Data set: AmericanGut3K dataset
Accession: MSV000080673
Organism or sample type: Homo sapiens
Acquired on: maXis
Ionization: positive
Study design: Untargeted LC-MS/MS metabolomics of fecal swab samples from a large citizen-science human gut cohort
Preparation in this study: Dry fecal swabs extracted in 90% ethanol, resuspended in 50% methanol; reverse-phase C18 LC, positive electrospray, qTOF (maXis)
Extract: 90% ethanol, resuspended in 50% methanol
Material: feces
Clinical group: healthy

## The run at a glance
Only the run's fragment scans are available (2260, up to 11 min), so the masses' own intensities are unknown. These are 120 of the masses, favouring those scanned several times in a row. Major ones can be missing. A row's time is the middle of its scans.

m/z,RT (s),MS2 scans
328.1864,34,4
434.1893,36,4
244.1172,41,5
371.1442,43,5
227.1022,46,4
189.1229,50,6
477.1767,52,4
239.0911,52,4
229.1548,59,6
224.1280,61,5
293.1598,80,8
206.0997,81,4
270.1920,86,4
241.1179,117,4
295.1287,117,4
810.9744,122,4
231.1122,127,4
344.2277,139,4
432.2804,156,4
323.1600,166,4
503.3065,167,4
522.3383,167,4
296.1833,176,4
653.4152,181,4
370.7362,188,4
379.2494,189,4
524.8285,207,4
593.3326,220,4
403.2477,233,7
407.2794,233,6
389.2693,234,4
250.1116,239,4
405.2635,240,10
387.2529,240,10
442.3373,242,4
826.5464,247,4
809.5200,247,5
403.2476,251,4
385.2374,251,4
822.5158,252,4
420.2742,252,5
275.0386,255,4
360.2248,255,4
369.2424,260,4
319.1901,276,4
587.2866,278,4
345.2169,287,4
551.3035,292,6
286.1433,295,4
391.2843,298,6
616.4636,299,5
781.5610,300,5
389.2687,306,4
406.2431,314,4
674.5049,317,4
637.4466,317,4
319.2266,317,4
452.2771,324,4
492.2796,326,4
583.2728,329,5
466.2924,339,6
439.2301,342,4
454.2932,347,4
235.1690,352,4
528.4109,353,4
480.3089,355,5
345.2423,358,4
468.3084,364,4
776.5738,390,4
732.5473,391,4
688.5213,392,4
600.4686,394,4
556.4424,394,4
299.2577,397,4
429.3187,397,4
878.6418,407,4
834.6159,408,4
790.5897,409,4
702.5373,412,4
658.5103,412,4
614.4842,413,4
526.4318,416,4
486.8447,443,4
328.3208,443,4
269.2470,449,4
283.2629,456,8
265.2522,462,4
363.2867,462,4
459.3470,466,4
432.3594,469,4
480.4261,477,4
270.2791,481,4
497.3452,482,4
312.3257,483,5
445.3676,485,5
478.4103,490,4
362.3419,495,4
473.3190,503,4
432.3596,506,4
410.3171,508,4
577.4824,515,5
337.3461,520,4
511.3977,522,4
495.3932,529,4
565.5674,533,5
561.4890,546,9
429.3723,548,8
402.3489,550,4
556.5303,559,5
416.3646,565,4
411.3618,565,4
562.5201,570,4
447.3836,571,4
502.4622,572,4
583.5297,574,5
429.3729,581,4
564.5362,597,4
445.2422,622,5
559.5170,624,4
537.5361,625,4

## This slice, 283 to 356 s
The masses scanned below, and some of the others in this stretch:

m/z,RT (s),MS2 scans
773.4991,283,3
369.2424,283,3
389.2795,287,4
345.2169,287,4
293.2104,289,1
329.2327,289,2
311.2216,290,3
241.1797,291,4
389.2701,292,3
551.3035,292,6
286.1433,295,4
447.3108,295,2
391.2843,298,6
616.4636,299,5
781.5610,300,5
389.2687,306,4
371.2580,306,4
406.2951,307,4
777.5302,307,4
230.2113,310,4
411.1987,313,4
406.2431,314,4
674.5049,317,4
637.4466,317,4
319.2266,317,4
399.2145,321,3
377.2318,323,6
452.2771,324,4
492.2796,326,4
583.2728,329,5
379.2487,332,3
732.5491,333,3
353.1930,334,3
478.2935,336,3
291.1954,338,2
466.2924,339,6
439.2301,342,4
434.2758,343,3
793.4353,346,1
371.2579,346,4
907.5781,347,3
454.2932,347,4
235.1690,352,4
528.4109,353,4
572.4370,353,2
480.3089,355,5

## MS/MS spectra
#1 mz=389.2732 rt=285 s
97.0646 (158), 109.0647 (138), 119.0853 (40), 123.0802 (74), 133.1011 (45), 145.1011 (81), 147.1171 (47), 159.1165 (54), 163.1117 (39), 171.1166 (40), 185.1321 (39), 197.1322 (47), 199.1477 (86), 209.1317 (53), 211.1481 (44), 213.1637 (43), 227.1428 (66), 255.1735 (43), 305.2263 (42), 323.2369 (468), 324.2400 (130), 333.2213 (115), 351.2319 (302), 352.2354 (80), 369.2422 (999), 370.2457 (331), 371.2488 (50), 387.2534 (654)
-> Fragments with one fitting formula: 159.1165 C12H15+, 145.1011 C11H13+, 123.0802 C8H11O+, 109.0647 C7H9O+, 97.0646 C6H9O+.

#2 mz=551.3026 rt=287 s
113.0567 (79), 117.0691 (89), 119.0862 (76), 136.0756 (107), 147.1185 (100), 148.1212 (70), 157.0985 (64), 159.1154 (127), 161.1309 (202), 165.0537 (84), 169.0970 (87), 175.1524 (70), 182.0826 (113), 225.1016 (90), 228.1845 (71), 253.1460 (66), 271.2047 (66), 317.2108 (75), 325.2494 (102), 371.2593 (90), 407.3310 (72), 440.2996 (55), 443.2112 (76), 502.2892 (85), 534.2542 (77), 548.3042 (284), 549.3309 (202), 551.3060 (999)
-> Fragments with one fitting formula: 169.0970 C8H13N2O2+, 136.0756 C8H10NO+, 117.0691 C9H9+.

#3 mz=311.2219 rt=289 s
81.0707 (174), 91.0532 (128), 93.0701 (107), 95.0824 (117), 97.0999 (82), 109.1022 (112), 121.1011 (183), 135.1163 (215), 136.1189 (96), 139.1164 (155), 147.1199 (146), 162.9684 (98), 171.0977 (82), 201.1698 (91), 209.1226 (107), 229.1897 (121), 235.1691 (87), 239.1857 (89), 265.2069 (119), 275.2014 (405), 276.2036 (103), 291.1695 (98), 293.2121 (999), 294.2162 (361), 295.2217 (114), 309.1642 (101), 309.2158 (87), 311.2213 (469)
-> C18H31O4+; most likely C18H30O4 as [M+H]+. No structure assigned.

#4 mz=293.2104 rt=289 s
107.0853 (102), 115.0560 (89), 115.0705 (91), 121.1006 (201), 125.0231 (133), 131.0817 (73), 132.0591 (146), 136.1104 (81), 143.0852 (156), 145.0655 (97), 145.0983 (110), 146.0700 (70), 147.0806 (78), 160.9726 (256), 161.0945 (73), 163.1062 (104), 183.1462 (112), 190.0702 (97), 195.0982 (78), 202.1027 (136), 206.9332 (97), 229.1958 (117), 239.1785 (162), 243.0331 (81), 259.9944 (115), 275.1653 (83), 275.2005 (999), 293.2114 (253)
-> Ion formula C18H29O3+; adduct and structure open. (p = 0.98).
Annotated peaks:
  m/z 107.0853 C8H11+
  m/z 121.1006 C9H13+
  m/z 125.0231 C6H5O3+
  m/z 143.0852 C11H11+
  m/z 145.0655 C10H9O+
  m/z 147.0806 C10H11O+
  m/z 239.1785 C18H23+ loss of 3 H2O
  m/z 275.2005 C18H27O2+ loss of H2O
  m/z 293.2114 C18H29O3+ (precursor)

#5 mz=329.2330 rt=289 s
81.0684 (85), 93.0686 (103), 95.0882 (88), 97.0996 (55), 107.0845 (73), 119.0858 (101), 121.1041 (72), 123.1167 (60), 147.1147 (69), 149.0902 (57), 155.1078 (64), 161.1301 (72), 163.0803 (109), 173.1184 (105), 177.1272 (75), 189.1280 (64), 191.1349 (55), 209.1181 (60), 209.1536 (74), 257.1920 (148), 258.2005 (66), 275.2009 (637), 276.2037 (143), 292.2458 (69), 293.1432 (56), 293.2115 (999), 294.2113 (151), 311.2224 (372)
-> Best ion formula, uncertain: C18H33O5+. (p = 0.90).
Annotated peaks:
  m/z 107.0845 C8H11+
  m/z 119.0858 C9H11+
  m/z 123.1167 C9H15+
  m/z 177.1272 C12H17O+
  m/z 209.1536 C13H21O2+
  m/z 275.2009 C18H27O2+ loss of 3 H2O
  m/z 293.2115 C18H29O3+ loss of 2 H2O
  m/z 311.2224 C18H31O4+ loss of H2O

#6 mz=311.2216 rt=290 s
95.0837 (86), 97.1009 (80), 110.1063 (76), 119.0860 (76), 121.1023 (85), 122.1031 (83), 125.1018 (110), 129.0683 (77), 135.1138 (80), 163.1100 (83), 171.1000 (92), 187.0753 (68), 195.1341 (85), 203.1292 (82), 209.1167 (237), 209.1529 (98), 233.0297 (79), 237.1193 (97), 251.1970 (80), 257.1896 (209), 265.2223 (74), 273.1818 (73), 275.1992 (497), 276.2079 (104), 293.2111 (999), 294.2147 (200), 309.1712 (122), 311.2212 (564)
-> C18H31O4+; most likely C18H30O4 as [M+H]+. No structure assigned. (p = 0.73).
Annotated peaks:
  m/z 97.1009 C7H13+
  m/z 119.0860 C9H11+
  m/z 209.1167 C12H17O3+
  m/z 209.1529 C13H21O2+
  m/z 257.1896 C18H25O+ loss of 3 H2O
  m/z 275.1992 C18H27O2+ loss of 2 H2O
  m/z 276.2079 C18H28O2+•
  m/z 293.2111 C18H29O3+ loss of H2O
  m/z 311.2212 C18H31O4+ (precursor)

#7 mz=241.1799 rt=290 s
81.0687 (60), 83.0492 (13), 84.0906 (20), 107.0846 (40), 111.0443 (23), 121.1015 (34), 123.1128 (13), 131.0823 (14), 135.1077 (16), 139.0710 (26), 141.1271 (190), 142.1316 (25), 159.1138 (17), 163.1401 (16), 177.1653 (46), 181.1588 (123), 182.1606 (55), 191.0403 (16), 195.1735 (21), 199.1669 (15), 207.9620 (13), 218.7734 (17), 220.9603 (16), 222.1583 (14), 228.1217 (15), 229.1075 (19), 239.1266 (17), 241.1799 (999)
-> Ion formula C14H25O3+; adduct and structure open. A better scan would help confirm this. (p = 0.96).
Annotated peaks:
  m/z 83.0492 C5H7O+
  m/z 107.0846 C8H11+
  m/z 111.0443 C6H7O2+
  m/z 121.1015 C9H13+
  m/z 141.1271 C9H17O+
  m/z 181.1588 C12H21O+ loss of C2H4O2
  m/z 195.1735 C13H23O+ loss of CH2O2
  m/z 241.1799 C14H25O3+ (precursor)

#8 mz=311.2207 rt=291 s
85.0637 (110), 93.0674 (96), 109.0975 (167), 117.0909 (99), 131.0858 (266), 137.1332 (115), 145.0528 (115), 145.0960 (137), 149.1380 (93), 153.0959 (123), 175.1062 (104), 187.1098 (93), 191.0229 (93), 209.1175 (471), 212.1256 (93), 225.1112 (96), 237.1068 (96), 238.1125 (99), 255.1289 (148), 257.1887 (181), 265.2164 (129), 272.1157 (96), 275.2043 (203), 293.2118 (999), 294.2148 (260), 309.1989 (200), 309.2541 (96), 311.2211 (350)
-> Ion formula C18H31O4+; adduct and structure open. (p = 0.93).
Annotated peaks:
  m/z 85.0637 C5H9O+
  m/z 117.0909 C6H13O2+
  m/z 131.0858 C10H11+
  m/z 209.1175 C12H17O3+
  m/z 225.1112 C12H17O4+ loss of C6H14
  m/z 257.1887 C18H25O+ loss of 3 H2O
  m/z 265.2164 C17H29O2+ loss of CH2O2
  m/z 293.2118 C18H29O3+ loss of H2O
  m/z 311.2211 C18H31O4+ (precursor)

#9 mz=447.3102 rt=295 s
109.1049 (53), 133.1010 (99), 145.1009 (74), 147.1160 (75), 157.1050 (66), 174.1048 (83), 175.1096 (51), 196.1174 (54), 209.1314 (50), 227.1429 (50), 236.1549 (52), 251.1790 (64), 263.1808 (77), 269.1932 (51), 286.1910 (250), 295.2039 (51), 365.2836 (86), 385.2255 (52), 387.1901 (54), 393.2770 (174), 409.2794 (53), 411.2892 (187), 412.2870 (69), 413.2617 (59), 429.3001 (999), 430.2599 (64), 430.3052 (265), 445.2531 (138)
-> Ion formula C27H43O5+; adduct and structure open. (p = 1.00). Likely class: Steroids and steroid derivatives.
Annotated peaks:
  m/z 133.1010 C10H13+
  m/z 145.1009 C11H13+
  m/z 147.1160 C11H15+
  m/z 209.1314 C16H17+
  m/z 227.1429 C16H19O+
  m/z 286.1910 C19H26O2+•
  m/z 365.2836 C26H37O+
  m/z 393.2770 C27H37O2+ loss of 3 H2O
  m/z 411.2892 C27H39O3+ loss of 2 H2O
  m/z 429.3001 C27H41O4+ loss of H2O
Ranked candidates for C27H42O5 [M+H]+:
  CC(CCC(=O)O)C1CCC2(C)C3C(=O)CC4C(C)(C)C(O)CCC4(C)C3C(=O)CC12C (21%)
  CC1CCC2(OC1)OC1CC3C4CCC5CC(O)CCC5(C)C4C(=O)C(O)C3(C)C1C2C (21%)
  CC1CCC2(OC1)OC1CC3C4CC(=O)C5(O)CC(O)CCC5(C)C4CCC3(C)C1C2C (8%)
  none of these (50%)

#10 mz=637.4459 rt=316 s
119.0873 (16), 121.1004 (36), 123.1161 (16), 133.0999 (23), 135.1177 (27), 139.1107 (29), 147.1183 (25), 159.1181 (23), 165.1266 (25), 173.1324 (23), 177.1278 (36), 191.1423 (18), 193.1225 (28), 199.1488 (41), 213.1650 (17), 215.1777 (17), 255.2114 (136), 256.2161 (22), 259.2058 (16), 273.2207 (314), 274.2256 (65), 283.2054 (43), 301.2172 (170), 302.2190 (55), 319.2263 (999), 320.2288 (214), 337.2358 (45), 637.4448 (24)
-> Ion formula C40H61O6+; adduct and structure open. (p = 1.00).
Annotated peaks:
  m/z 255.2114 C19H27+
  m/z 273.2207 C19H29O+
  m/z 283.2054 C20H27O+
  m/z 319.2263 C20H31O3+
  m/z 337.2358 C20H33O4+
  m/z 637.4448 C40H61O6+ (precursor)

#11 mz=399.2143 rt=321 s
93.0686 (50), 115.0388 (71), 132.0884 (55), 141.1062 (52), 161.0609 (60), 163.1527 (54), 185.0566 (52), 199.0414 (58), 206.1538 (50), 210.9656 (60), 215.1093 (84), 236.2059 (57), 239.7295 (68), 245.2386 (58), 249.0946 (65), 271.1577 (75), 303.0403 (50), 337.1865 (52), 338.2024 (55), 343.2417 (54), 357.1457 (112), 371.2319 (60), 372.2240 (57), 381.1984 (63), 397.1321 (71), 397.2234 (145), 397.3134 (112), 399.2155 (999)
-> Ion formula C22H32NaO5+; adduct and structure open. This ion alone may not settle the call.

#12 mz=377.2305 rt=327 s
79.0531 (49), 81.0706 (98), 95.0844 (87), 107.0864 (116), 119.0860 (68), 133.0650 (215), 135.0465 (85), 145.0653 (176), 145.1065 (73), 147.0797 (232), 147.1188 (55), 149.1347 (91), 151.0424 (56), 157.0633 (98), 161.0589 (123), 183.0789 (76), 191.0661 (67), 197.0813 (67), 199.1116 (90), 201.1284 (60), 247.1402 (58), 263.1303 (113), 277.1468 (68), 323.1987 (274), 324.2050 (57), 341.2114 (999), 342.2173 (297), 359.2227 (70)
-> Ion formula C22H33O5+; adduct and structure open. (p = 0.99).
Annotated peaks:
  m/z 79.0531 C6H7+
  m/z 81.0706 C6H9+
  m/z 95.0844 C7H11+
  m/z 119.0860 C9H11+
  m/z 133.0650 C9H9O+
  m/z 145.0653 C10H9O+
  m/z 147.0797 C10H11O+
  m/z 161.0589 C10H9O2+
  m/z 197.0813 C10H13O4+
  m/z 199.1116 C14H15O+
  m/z 323.1987 C22H27O2+ loss of 3 H2O
  m/z 341.2114 C22H29O3+ loss of 2 H2O

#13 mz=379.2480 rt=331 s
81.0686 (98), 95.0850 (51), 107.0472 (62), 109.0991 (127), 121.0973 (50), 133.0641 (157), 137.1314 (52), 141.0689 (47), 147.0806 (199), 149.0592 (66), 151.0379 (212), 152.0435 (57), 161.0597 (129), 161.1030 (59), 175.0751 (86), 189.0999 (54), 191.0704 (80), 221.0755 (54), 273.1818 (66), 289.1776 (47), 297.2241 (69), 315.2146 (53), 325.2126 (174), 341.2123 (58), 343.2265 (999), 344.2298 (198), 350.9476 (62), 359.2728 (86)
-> Ion formula C22H35O5+; adduct and structure open. (p = 0.98).
Annotated peaks:
  m/z 95.0850 C7H11+
  m/z 133.0641 C9H9O+
  m/z 137.1314 C10H17+
  m/z 141.0689 C11H9+
  m/z 147.0806 C10H11O+
  m/z 149.0592 C9H9O2+
  m/z 151.0379 C8H7O3+
  m/z 161.0597 C10H9O2+
  m/z 175.0751 C11H11O2+
  m/z 191.0704 C11H11O3+
  m/z 315.2146 C17H31O5+ loss of C5H4
  m/z 343.2265 C22H31O3+ loss of 2 H2O

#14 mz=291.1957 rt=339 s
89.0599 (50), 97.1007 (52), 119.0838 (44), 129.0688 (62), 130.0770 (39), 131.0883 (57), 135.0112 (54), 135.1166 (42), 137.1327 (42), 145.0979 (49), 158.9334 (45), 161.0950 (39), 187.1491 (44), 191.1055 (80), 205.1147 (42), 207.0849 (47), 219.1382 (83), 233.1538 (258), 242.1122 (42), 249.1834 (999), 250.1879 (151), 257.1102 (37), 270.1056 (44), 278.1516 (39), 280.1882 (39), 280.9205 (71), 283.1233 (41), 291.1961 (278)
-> Ion formula C18H27O3+; adduct and structure open. (p = 1.00).
Annotated peaks:
  m/z 97.1007 C7H13+
  m/z 129.0688 C10H9+
  m/z 135.1166 C10H15+
  m/z 137.1327 C10H17+
  m/z 191.1055 C12H15O2+
  m/z 219.1382 C14H19O2+ loss of C4H8O
  m/z 233.1538 C15H21O2+ loss of C3H6O
  m/z 249.1834 C16H25O2+ loss of C2H2O
  m/z 291.1961 C18H27O3+ (precursor)
Ranked candidates for C18H26O3 [M+H]+:
  Octinoxate, CCCCC(CC)COC(=O)C=Cc1ccc(OC)cc1 (26%)
  COc1cc(C)c(OC(C)=O)c2c1C(C)CCC2C(C)C (4%)
  none of these (70%)

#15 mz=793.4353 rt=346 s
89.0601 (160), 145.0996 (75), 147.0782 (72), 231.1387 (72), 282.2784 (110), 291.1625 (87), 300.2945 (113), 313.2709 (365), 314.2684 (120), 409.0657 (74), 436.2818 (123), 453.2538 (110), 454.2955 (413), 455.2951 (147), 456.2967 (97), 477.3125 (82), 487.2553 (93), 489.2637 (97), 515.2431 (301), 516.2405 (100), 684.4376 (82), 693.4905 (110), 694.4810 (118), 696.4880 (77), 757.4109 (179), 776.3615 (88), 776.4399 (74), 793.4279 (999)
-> Mass differences fit 2 H2O to 757.4109. Fragments with one fitting formula: 89.0601 C4H9O2+.

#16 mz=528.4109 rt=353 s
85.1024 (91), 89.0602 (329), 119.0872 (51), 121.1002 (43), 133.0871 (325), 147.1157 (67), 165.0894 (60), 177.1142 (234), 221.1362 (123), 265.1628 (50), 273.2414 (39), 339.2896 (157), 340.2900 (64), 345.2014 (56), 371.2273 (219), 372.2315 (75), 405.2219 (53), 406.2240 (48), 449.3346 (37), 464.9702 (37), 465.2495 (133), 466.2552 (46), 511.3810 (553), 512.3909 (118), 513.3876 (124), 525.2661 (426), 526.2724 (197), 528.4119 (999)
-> Best ion formula, uncertain: C26H58NO9+. A better scan would help confirm this.

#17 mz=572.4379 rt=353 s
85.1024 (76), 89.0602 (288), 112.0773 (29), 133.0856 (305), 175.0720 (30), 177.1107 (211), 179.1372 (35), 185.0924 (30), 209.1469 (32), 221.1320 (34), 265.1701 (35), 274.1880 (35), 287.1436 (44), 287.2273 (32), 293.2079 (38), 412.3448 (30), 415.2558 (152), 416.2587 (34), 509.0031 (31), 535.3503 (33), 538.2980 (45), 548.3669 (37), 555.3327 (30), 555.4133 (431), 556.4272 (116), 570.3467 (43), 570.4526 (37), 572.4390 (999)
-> Ion formula C28H62NO10+; adduct and structure open. A better scan would help confirm this.

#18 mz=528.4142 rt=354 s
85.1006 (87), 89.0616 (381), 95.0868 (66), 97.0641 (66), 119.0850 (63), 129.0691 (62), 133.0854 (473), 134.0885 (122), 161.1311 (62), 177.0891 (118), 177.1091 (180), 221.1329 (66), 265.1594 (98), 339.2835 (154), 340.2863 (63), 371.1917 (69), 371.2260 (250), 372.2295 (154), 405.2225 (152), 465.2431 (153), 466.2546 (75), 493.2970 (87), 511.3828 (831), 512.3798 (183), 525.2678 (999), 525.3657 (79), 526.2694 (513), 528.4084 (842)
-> Fragments with one fitting formula: 129.0691 C10H9+, 119.0850 C9H11+, 85.1006 C6H13+.

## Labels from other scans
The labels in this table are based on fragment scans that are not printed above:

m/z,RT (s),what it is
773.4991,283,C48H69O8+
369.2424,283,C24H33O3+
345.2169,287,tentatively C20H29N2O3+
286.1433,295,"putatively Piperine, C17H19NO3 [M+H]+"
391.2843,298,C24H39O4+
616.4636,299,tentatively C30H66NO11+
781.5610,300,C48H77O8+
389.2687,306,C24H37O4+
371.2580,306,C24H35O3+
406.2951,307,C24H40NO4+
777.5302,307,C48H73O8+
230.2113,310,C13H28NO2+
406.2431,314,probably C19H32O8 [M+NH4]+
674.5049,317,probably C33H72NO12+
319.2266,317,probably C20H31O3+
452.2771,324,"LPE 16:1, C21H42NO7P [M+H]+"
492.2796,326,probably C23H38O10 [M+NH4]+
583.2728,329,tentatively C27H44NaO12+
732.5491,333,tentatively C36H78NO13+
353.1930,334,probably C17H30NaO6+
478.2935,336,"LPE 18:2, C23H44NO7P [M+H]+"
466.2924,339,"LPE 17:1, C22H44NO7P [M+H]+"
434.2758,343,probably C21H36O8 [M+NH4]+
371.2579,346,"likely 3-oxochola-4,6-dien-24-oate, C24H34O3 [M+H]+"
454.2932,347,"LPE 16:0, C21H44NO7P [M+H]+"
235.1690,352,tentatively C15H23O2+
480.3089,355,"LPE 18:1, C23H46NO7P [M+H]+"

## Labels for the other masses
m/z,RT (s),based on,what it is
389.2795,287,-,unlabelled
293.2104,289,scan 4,C18H29O3+
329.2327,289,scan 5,tentatively C18H33O5+
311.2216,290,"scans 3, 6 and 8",probably C18H30O4 [M+H]+
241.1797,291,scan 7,probably C14H25O3+
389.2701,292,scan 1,unlabelled
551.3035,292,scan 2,unlabelled
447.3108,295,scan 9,C27H43O5+
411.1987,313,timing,probably [M+Na]+ of the molecule that gives 406.2431 (C19H32O8)
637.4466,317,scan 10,C40H61O6+
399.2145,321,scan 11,probably C22H32NaO5+
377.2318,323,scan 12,C22H33O5+
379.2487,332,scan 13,C22H35O5+
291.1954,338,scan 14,C18H27O3+
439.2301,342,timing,probably [M+Na]+ of the molecule that gives 434.2758 (C21H36O8)
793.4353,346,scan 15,unlabelled
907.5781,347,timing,probably [2M+H]+ of the molecule that gives 454.2932 (LPE 16:0)
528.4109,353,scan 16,tentatively C26H58NO9+
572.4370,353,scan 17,probably C28H62NO10+

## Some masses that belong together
- At 314 s, 2 masses probably come from one molecule, C19H32O8: 406.2431 [M+NH4]+ and 411.1987 [M+Na]+.
- At 343 s, 2 masses probably come from one molecule, C21H36O8: 434.2758 [M+NH4]+ and 439.2301 [M+Na]+.
- At 347 s, 2 masses probably come from one molecule, LPE 16:0 (C21H44NO7P): 454.2932 [M+H]+ and 907.5781 [2M+H]+.